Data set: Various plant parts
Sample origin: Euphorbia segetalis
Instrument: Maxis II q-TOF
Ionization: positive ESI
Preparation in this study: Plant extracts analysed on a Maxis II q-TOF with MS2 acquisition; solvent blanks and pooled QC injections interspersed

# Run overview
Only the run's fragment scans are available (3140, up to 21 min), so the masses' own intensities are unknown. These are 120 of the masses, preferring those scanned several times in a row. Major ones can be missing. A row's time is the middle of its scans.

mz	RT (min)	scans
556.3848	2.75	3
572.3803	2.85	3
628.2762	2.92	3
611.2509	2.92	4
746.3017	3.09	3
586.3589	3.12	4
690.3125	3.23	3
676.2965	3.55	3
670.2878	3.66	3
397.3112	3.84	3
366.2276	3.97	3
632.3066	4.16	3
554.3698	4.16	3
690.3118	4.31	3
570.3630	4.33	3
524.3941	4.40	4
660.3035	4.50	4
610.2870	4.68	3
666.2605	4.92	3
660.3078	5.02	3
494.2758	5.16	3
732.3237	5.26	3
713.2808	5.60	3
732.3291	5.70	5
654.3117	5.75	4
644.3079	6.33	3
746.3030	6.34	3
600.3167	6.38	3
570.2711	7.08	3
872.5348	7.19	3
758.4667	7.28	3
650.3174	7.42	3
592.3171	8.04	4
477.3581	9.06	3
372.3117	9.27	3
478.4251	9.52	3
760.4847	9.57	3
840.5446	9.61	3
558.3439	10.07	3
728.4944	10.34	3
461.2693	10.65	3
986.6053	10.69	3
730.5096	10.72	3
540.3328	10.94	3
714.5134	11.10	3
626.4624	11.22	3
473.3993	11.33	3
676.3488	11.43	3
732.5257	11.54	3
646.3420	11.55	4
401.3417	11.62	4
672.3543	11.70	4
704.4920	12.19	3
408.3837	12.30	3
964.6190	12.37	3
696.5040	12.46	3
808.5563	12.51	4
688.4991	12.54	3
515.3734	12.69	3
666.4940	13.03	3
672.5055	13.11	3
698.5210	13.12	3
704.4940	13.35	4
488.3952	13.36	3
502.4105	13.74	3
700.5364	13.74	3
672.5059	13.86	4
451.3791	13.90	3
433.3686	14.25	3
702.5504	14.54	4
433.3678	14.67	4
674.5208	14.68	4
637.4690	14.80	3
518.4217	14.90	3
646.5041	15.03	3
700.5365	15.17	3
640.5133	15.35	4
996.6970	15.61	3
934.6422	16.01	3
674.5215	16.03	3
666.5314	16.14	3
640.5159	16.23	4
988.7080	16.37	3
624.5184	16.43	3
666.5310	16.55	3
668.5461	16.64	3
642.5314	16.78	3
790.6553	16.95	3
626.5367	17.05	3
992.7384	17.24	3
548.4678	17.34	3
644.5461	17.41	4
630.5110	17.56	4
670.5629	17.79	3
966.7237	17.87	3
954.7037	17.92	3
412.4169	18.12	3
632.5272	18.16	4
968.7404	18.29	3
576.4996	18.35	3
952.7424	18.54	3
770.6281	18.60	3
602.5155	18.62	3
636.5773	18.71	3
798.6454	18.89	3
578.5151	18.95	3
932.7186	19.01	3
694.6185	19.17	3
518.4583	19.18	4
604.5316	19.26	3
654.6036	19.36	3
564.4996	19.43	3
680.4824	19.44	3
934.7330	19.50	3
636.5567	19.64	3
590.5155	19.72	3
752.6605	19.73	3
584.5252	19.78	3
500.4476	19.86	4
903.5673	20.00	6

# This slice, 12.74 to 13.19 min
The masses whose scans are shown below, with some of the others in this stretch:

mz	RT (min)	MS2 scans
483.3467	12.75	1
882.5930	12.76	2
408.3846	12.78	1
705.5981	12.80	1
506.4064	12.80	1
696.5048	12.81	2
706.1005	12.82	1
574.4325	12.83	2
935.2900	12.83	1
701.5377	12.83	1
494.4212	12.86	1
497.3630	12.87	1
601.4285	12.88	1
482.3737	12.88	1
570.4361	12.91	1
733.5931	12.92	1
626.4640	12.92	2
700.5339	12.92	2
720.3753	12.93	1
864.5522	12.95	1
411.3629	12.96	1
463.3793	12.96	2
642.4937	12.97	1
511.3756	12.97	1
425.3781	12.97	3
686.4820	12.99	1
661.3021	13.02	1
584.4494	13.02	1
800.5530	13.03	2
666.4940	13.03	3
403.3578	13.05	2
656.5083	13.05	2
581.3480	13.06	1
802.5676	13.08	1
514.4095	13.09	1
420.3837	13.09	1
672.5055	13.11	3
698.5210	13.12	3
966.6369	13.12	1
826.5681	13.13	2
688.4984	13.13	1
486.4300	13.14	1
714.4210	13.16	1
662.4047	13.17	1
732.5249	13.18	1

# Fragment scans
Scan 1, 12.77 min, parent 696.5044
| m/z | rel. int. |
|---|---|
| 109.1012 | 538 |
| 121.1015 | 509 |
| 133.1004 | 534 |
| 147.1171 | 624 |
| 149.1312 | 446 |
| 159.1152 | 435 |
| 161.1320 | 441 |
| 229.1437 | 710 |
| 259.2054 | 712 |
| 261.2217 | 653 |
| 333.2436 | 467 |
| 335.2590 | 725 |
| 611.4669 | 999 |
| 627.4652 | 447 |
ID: Low-mass fragments fit 161.1320 C12H17+, 147.1171 C11H15+, 109.1012 C8H13+.

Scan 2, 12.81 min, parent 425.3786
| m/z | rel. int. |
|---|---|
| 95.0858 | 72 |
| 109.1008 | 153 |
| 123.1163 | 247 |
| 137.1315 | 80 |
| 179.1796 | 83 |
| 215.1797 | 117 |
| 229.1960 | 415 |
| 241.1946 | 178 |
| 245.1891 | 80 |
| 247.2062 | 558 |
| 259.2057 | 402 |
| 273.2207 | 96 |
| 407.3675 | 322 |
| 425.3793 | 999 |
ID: Composition C30H49O+; not identified further. (p = 1.00)

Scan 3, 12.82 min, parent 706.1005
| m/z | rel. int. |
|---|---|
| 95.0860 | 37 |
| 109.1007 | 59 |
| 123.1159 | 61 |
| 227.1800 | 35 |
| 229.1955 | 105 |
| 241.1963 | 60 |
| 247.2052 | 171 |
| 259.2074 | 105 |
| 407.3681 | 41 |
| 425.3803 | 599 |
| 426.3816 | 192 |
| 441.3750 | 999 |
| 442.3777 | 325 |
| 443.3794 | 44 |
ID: Low-mass fragments fit 123.1159 C9H15+, 109.1007 C8H13+.

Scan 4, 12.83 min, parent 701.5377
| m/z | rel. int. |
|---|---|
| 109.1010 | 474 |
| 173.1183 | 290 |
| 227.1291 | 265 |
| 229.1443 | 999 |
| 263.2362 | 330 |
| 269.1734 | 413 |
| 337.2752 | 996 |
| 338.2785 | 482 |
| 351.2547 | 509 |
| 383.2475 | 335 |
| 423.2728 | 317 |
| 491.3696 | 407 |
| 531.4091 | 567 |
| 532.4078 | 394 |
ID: Low-mass fragments fit 109.1010 C8H13+.

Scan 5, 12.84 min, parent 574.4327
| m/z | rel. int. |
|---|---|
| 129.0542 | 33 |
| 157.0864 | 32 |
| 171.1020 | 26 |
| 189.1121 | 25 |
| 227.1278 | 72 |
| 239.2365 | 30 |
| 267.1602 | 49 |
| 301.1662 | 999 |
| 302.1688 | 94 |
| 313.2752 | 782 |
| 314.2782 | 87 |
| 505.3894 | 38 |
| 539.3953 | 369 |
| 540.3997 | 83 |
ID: Neutral losses: H2O + NH3 to 539.3953. Fragment formulas: 539.3953 C31H55O7+, 227.1278 C12H19O4+. Ion formula probably C31H60NO8+. (p = 0.88)

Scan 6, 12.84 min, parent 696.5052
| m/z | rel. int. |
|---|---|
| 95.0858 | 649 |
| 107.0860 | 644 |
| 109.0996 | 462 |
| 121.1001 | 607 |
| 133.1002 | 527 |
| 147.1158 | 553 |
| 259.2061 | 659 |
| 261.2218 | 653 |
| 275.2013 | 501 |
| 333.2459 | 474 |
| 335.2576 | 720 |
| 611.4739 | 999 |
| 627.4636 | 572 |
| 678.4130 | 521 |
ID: Low-mass fragments fit 147.1158 C11H15+, 107.0860 C8H11+, 95.0858 C7H11+.

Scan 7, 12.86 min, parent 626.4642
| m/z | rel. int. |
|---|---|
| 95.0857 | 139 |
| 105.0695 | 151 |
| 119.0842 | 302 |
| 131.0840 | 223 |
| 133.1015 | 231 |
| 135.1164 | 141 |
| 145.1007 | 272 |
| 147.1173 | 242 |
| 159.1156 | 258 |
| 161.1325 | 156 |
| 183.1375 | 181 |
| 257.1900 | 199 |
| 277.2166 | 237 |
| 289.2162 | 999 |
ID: Peaks explained: 289.2162 C19H29O2+, 145.1007 C11H13+. Ion formula probably C35H64NO8+. (p = 0.72)

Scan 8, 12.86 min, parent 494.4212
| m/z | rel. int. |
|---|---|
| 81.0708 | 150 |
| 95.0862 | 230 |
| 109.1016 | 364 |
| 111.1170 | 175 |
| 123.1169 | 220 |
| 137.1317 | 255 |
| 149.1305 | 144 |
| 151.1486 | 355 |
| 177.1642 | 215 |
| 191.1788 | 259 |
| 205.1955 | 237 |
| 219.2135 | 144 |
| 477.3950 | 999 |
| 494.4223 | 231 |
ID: Fragments: 477.3950 C30H53O4+, 109.1016 C8H13+. Likely formula C30H52O4 ([M+NH4]+, ion C30H56NO4+). (p = 0.87)

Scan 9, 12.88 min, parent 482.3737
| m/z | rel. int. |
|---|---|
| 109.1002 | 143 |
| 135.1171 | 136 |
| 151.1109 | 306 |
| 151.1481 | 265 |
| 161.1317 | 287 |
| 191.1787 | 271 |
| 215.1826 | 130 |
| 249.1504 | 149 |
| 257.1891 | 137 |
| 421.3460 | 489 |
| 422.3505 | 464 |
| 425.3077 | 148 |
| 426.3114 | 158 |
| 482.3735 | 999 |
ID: Neutral losses: C2H4O2 to 422.3505. Candidate ion formulas, none certain: C30H48N3O2+, score 0.76. Top candidate: [M+H]+ of C30H47N3O2. If C30H48N3O2+: peaks explained: 422.3505 C28H44N3+, 161.1317 C12H17+, 151.1109 C10H15O+.

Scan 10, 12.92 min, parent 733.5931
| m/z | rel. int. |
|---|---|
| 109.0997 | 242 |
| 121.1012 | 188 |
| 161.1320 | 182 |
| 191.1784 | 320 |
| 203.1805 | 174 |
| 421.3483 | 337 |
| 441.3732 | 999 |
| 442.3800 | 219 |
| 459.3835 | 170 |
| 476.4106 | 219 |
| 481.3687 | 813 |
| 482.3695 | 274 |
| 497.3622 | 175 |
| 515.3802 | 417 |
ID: Low-mass fragments fit 161.1320 C12H17+.

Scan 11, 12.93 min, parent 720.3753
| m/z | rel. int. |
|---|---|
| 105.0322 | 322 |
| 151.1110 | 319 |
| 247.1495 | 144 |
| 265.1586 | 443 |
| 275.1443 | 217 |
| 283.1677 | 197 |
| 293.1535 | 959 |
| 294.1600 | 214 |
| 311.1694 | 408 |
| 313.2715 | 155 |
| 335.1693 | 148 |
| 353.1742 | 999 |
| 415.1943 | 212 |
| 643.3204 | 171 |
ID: No annotation.

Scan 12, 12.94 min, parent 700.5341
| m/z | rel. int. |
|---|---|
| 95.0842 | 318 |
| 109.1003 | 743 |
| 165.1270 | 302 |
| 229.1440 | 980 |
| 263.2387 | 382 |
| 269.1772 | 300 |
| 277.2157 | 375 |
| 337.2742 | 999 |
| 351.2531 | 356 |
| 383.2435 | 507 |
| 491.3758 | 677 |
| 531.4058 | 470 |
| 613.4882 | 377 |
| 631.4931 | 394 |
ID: Low-mass fragments fit 165.1270 C11H17O+, 109.1003 C8H13+.

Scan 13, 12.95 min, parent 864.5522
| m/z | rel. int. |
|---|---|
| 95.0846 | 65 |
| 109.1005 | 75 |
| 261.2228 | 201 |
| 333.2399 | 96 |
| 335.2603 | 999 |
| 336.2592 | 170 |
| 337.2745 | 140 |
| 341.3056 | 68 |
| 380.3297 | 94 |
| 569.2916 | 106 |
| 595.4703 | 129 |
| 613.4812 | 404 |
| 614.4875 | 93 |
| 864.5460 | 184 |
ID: Low-mass fragments fit 109.1005 C8H13+, 95.0846 C7H11+.

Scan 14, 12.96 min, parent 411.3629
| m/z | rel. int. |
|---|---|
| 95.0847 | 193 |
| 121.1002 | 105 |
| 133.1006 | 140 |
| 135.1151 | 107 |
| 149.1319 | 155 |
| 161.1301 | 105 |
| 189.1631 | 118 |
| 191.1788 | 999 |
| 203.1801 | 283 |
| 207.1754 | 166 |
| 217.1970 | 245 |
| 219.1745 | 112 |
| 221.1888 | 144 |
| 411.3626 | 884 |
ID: Composition C29H47O+; not identified further. (p = 1.00)

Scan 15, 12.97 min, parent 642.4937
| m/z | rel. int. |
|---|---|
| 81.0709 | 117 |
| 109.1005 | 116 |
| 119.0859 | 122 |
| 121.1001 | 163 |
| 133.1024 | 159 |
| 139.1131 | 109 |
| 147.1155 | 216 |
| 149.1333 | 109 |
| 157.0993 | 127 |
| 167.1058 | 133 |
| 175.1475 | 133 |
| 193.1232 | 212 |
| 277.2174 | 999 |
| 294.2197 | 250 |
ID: Ion formula probably C36H68NO8+. This spectrum alone may not be enough to confirm it.

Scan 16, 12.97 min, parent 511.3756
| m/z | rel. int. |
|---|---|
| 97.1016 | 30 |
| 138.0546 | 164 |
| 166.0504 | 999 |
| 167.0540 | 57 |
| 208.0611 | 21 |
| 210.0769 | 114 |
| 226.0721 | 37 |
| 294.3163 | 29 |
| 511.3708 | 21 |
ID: Ion formula probably C31H52NaO4+. Another ion of the same compound would help confirm this. Some main peaks are unassigned, so the spectrum may be mixed.

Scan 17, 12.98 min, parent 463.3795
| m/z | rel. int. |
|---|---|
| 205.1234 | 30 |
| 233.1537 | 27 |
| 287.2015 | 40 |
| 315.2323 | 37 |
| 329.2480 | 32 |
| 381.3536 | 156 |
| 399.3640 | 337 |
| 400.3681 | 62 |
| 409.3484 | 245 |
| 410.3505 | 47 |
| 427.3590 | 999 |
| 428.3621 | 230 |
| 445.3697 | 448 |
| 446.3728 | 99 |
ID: Likely formula C29H50O4 ([M+H]+, ion C29H51O4+).

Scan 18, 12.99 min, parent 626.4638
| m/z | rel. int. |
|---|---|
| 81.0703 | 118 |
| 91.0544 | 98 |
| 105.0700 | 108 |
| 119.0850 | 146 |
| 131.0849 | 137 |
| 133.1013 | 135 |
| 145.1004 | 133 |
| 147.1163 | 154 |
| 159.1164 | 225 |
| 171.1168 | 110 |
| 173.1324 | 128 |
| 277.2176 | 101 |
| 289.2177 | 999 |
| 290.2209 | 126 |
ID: Ion formula probably C35H64NO8+. (p = 0.72)

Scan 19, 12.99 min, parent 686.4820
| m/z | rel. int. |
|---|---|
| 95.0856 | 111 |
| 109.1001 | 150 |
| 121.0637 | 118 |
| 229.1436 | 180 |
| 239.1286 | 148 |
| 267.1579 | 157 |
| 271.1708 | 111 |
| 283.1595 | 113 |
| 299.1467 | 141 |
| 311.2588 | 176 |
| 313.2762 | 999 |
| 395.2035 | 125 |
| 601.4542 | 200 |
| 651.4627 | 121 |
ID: Low-mass fragments fit 95.0856 C7H11+.

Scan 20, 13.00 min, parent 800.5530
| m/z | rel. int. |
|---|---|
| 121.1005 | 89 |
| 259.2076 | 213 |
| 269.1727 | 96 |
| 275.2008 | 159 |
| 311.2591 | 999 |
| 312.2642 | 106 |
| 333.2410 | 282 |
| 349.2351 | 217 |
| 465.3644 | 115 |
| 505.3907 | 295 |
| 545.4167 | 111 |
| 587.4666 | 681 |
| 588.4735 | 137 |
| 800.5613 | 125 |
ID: Unassigned.

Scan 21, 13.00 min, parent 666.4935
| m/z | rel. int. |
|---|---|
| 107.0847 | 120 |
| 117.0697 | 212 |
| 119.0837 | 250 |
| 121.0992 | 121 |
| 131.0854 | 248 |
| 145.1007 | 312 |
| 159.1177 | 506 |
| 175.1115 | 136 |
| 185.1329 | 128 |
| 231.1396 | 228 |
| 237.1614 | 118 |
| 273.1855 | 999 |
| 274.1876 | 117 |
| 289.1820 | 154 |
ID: Low-mass fragments fit 145.1007 C11H13+, 131.0854 C10H11+, 117.0697 C9H9+, 107.0847 C8H11+.

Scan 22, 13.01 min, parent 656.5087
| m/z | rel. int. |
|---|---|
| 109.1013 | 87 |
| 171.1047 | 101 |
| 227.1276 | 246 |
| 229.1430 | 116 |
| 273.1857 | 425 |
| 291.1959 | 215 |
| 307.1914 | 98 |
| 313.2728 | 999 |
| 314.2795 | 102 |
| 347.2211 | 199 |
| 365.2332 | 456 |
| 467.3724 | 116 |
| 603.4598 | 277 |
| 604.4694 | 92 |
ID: Peaks explained: 603.4598 C37H63O6+, 313.2728 C19H37O3+, 227.1276 C12H19O4+. Tentatively CCCCCC(O)C=CC1C(O)CC(O)C1CC=CCC(=O)OC(CO)COC(=O)CCCCCCCCCCCCC(C)C or a related isomer (C37H66O8, [M+NH4]+). (p = 0.50)

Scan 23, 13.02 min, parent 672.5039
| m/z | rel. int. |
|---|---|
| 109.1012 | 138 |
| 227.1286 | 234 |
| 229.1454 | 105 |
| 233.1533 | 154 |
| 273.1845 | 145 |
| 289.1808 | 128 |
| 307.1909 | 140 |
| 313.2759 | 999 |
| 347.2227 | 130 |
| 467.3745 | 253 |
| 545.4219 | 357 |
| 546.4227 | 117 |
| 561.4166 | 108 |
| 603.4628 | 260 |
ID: Low-mass fragments fit 109.1012 C8H13+.

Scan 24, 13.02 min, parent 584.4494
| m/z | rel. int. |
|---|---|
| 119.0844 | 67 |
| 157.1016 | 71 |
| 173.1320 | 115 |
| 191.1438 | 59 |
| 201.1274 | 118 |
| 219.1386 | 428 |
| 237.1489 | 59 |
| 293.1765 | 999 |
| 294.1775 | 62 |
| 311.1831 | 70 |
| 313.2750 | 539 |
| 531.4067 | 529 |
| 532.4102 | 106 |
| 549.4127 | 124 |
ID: Low-mass fragments fit 173.1320 C13H17+, 157.1016 C12H13+.

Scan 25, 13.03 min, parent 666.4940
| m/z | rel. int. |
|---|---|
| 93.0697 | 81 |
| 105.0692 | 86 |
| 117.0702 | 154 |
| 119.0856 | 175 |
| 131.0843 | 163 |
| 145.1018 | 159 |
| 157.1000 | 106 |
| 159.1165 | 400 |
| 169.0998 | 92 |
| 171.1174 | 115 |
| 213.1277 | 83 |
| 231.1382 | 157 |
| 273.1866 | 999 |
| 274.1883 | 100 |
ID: Ion formula probably C38H68NO8+. (p = 0.72)

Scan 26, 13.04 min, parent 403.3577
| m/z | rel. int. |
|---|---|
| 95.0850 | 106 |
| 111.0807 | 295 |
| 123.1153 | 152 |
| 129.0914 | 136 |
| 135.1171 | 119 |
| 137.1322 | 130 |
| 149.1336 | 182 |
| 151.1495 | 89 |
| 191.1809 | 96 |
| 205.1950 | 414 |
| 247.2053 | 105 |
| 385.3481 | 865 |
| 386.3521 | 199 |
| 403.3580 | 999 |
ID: Assigned ions: 205.1950 C15H25+, 137.1322 C10H17+, 129.0914 C7H13O2+, 111.0807 C7H11O+. Likely formula C27H46O2 ([M+H]+, ion C27H47O2+).

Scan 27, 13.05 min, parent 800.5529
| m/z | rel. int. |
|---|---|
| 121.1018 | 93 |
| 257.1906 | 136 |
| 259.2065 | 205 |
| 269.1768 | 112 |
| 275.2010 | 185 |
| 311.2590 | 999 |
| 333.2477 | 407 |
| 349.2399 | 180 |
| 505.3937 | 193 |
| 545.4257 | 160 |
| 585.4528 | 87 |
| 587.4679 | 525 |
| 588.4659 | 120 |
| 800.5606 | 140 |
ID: No confident match or formula.

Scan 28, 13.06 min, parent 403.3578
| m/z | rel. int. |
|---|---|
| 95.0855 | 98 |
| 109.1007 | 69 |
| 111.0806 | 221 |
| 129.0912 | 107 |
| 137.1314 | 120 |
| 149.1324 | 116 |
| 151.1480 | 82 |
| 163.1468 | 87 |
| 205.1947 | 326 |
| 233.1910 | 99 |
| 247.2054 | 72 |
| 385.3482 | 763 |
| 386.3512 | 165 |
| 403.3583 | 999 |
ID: Assigned product ions: 205.1947 C15H25+, 149.1324 C11H17+, 137.1314 C10H17+, 129.0912 C7H13O2+, 111.0806 C7H11O+, 95.0855 C7H11+. Likely formula C27H46O2 ([M+H]+, ion C27H47O2+). (p = 0.82)

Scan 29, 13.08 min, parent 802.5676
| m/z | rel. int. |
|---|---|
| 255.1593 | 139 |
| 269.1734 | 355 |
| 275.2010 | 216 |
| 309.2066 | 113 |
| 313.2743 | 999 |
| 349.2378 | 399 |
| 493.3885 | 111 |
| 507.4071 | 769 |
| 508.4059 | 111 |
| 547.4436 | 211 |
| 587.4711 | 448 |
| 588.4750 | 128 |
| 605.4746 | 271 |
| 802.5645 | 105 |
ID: Ion formula probably C43H80NO12+. (p = 0.56)

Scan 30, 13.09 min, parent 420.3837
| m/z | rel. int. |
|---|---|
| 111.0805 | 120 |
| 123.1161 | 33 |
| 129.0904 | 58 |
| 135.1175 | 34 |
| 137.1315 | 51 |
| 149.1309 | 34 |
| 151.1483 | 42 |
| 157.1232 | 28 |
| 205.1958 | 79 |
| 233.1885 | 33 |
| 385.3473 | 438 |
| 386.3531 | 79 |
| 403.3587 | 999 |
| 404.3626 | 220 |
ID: Comes out with scan 26, and the two masses fit one molecule, C27H46O2, as [M+H]+ there and [M+NH4]+ here. The ion is then C27H50NO2+.

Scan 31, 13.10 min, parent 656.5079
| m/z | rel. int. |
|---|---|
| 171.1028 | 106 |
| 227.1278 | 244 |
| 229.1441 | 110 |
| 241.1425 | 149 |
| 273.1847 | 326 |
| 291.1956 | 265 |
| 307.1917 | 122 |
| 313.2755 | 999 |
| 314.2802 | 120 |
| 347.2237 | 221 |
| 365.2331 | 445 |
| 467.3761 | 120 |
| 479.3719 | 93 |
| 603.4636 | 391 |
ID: Assigned ions: 291.1956 C18H27O3+, 273.1847 C18H25O2+, 227.1278 C12H19O4+. Composition C37H70NO8+; not identified further. (p = 0.98)

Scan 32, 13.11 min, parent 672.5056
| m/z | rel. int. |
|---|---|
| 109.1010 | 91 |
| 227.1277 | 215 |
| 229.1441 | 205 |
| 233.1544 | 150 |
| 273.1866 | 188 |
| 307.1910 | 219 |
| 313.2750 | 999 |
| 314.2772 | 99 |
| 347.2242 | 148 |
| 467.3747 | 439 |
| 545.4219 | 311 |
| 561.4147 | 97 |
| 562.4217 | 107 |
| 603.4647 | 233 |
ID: Low-mass fragments fit 109.1010 C8H13+.

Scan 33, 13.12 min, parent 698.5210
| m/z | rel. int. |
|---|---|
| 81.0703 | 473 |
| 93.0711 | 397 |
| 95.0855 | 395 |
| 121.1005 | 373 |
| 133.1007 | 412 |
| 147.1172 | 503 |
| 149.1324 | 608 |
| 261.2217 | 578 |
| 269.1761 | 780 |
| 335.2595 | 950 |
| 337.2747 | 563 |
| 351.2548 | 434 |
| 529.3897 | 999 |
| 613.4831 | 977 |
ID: Low-mass fragments fit 149.1324 C11H17+, 147.1172 C11H15+, 95.0855 C7H11+, 81.0703 C6H9+.

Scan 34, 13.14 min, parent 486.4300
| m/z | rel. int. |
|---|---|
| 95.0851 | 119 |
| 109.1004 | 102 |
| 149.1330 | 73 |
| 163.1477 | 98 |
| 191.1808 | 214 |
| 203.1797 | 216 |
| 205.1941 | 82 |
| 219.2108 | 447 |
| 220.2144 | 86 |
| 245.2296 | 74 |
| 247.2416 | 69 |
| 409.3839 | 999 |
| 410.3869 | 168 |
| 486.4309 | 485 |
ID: Likely formula C32H52O2 ([M+NH4]+, ion C32H56NO2+). (p = 0.90).
Possible structures for C32H52O2 [M+NH4]+ (probability):
lupeol acetate, C=C(C)C1CCC2(C)CCC3(C)C(CCC4C5(C)CCC(OC(C)=O)C(C)(C)C5CCC43C)C12 (0.18)
taraxasterol acetate, C=C1CCC2(C)CCC3(C)C(CCC4C5(C)CCC(OC(C)=O)C(C)(C)C5CCC43C)C2C1C (0.12)
Germanicol acetate, CC(=O)OC1CCC2(C)C(CCC3(C)C2CCC2C4=CC(C)(C)CCC4(C)CCC23C)C1(C)C (0.09)
other (0.61)

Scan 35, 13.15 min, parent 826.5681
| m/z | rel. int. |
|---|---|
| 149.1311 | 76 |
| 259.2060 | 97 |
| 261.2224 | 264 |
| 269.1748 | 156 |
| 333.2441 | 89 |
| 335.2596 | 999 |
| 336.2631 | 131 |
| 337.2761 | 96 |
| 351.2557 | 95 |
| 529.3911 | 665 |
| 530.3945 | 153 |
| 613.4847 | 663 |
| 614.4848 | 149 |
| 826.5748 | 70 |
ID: Unknown.

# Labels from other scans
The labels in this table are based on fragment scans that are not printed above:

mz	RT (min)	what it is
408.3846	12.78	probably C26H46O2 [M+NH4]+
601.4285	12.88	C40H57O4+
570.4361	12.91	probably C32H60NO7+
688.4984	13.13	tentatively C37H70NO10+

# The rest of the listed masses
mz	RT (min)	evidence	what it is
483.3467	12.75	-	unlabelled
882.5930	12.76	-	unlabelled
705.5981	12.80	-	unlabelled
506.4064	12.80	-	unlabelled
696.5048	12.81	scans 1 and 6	unlabelled
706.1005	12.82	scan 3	unlabelled
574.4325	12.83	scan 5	tentatively C31H60NO8+
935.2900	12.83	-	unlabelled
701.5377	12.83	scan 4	unlabelled
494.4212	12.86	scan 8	probably C30H52O4 [M+NH4]+
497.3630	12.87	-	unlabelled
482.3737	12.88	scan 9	unlabelled
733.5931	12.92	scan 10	unlabelled
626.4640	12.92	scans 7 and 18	tentatively C35H64NO8+
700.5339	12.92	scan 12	unlabelled
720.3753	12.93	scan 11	unlabelled
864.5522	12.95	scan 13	unlabelled
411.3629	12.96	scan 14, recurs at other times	C29H47O+ (perhaps background, or a peak's tail)
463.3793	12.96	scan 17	probably C29H50O4 [M+H]+
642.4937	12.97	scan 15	tentatively C36H68NO8+
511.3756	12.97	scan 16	tentatively C31H52NaO4+ (the spectrum may be mixed)
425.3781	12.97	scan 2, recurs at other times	C30H49O+ (perhaps background, or a peak's tail)
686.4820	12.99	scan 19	unlabelled
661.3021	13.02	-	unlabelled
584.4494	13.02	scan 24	unlabelled
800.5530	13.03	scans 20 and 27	unlabelled
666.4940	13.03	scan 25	tentatively C38H68NO8+
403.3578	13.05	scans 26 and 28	probably C27H46O2 [M+H]+
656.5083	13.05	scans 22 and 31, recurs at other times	tentatively CCCCCC(O)C=CC1C(O)CC(O)C1CC=CCC(=O)OC(CO)COC(=O)CCCCCCCCCCCCC(C)C or an isomer, C37H66O8 [M+NH4]+ (perhaps background, or a peak's tail)
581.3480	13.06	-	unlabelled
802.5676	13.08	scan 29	tentatively C43H80NO12+
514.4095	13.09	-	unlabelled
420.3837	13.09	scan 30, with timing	probably [M+NH4]+ of the molecule that gives 403.3578 (C27H46O2)
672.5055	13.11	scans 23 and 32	unlabelled
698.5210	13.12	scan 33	unlabelled
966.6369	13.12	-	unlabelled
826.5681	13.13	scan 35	unlabelled
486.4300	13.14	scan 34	probably C32H52O2 [M+NH4]+
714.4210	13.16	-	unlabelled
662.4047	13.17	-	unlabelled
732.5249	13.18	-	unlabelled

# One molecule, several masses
- At 13.05 min, 2 masses probably come from one molecule, C27H46O2: 403.3578 [M+H]+ and 420.3837 [M+NH4]+.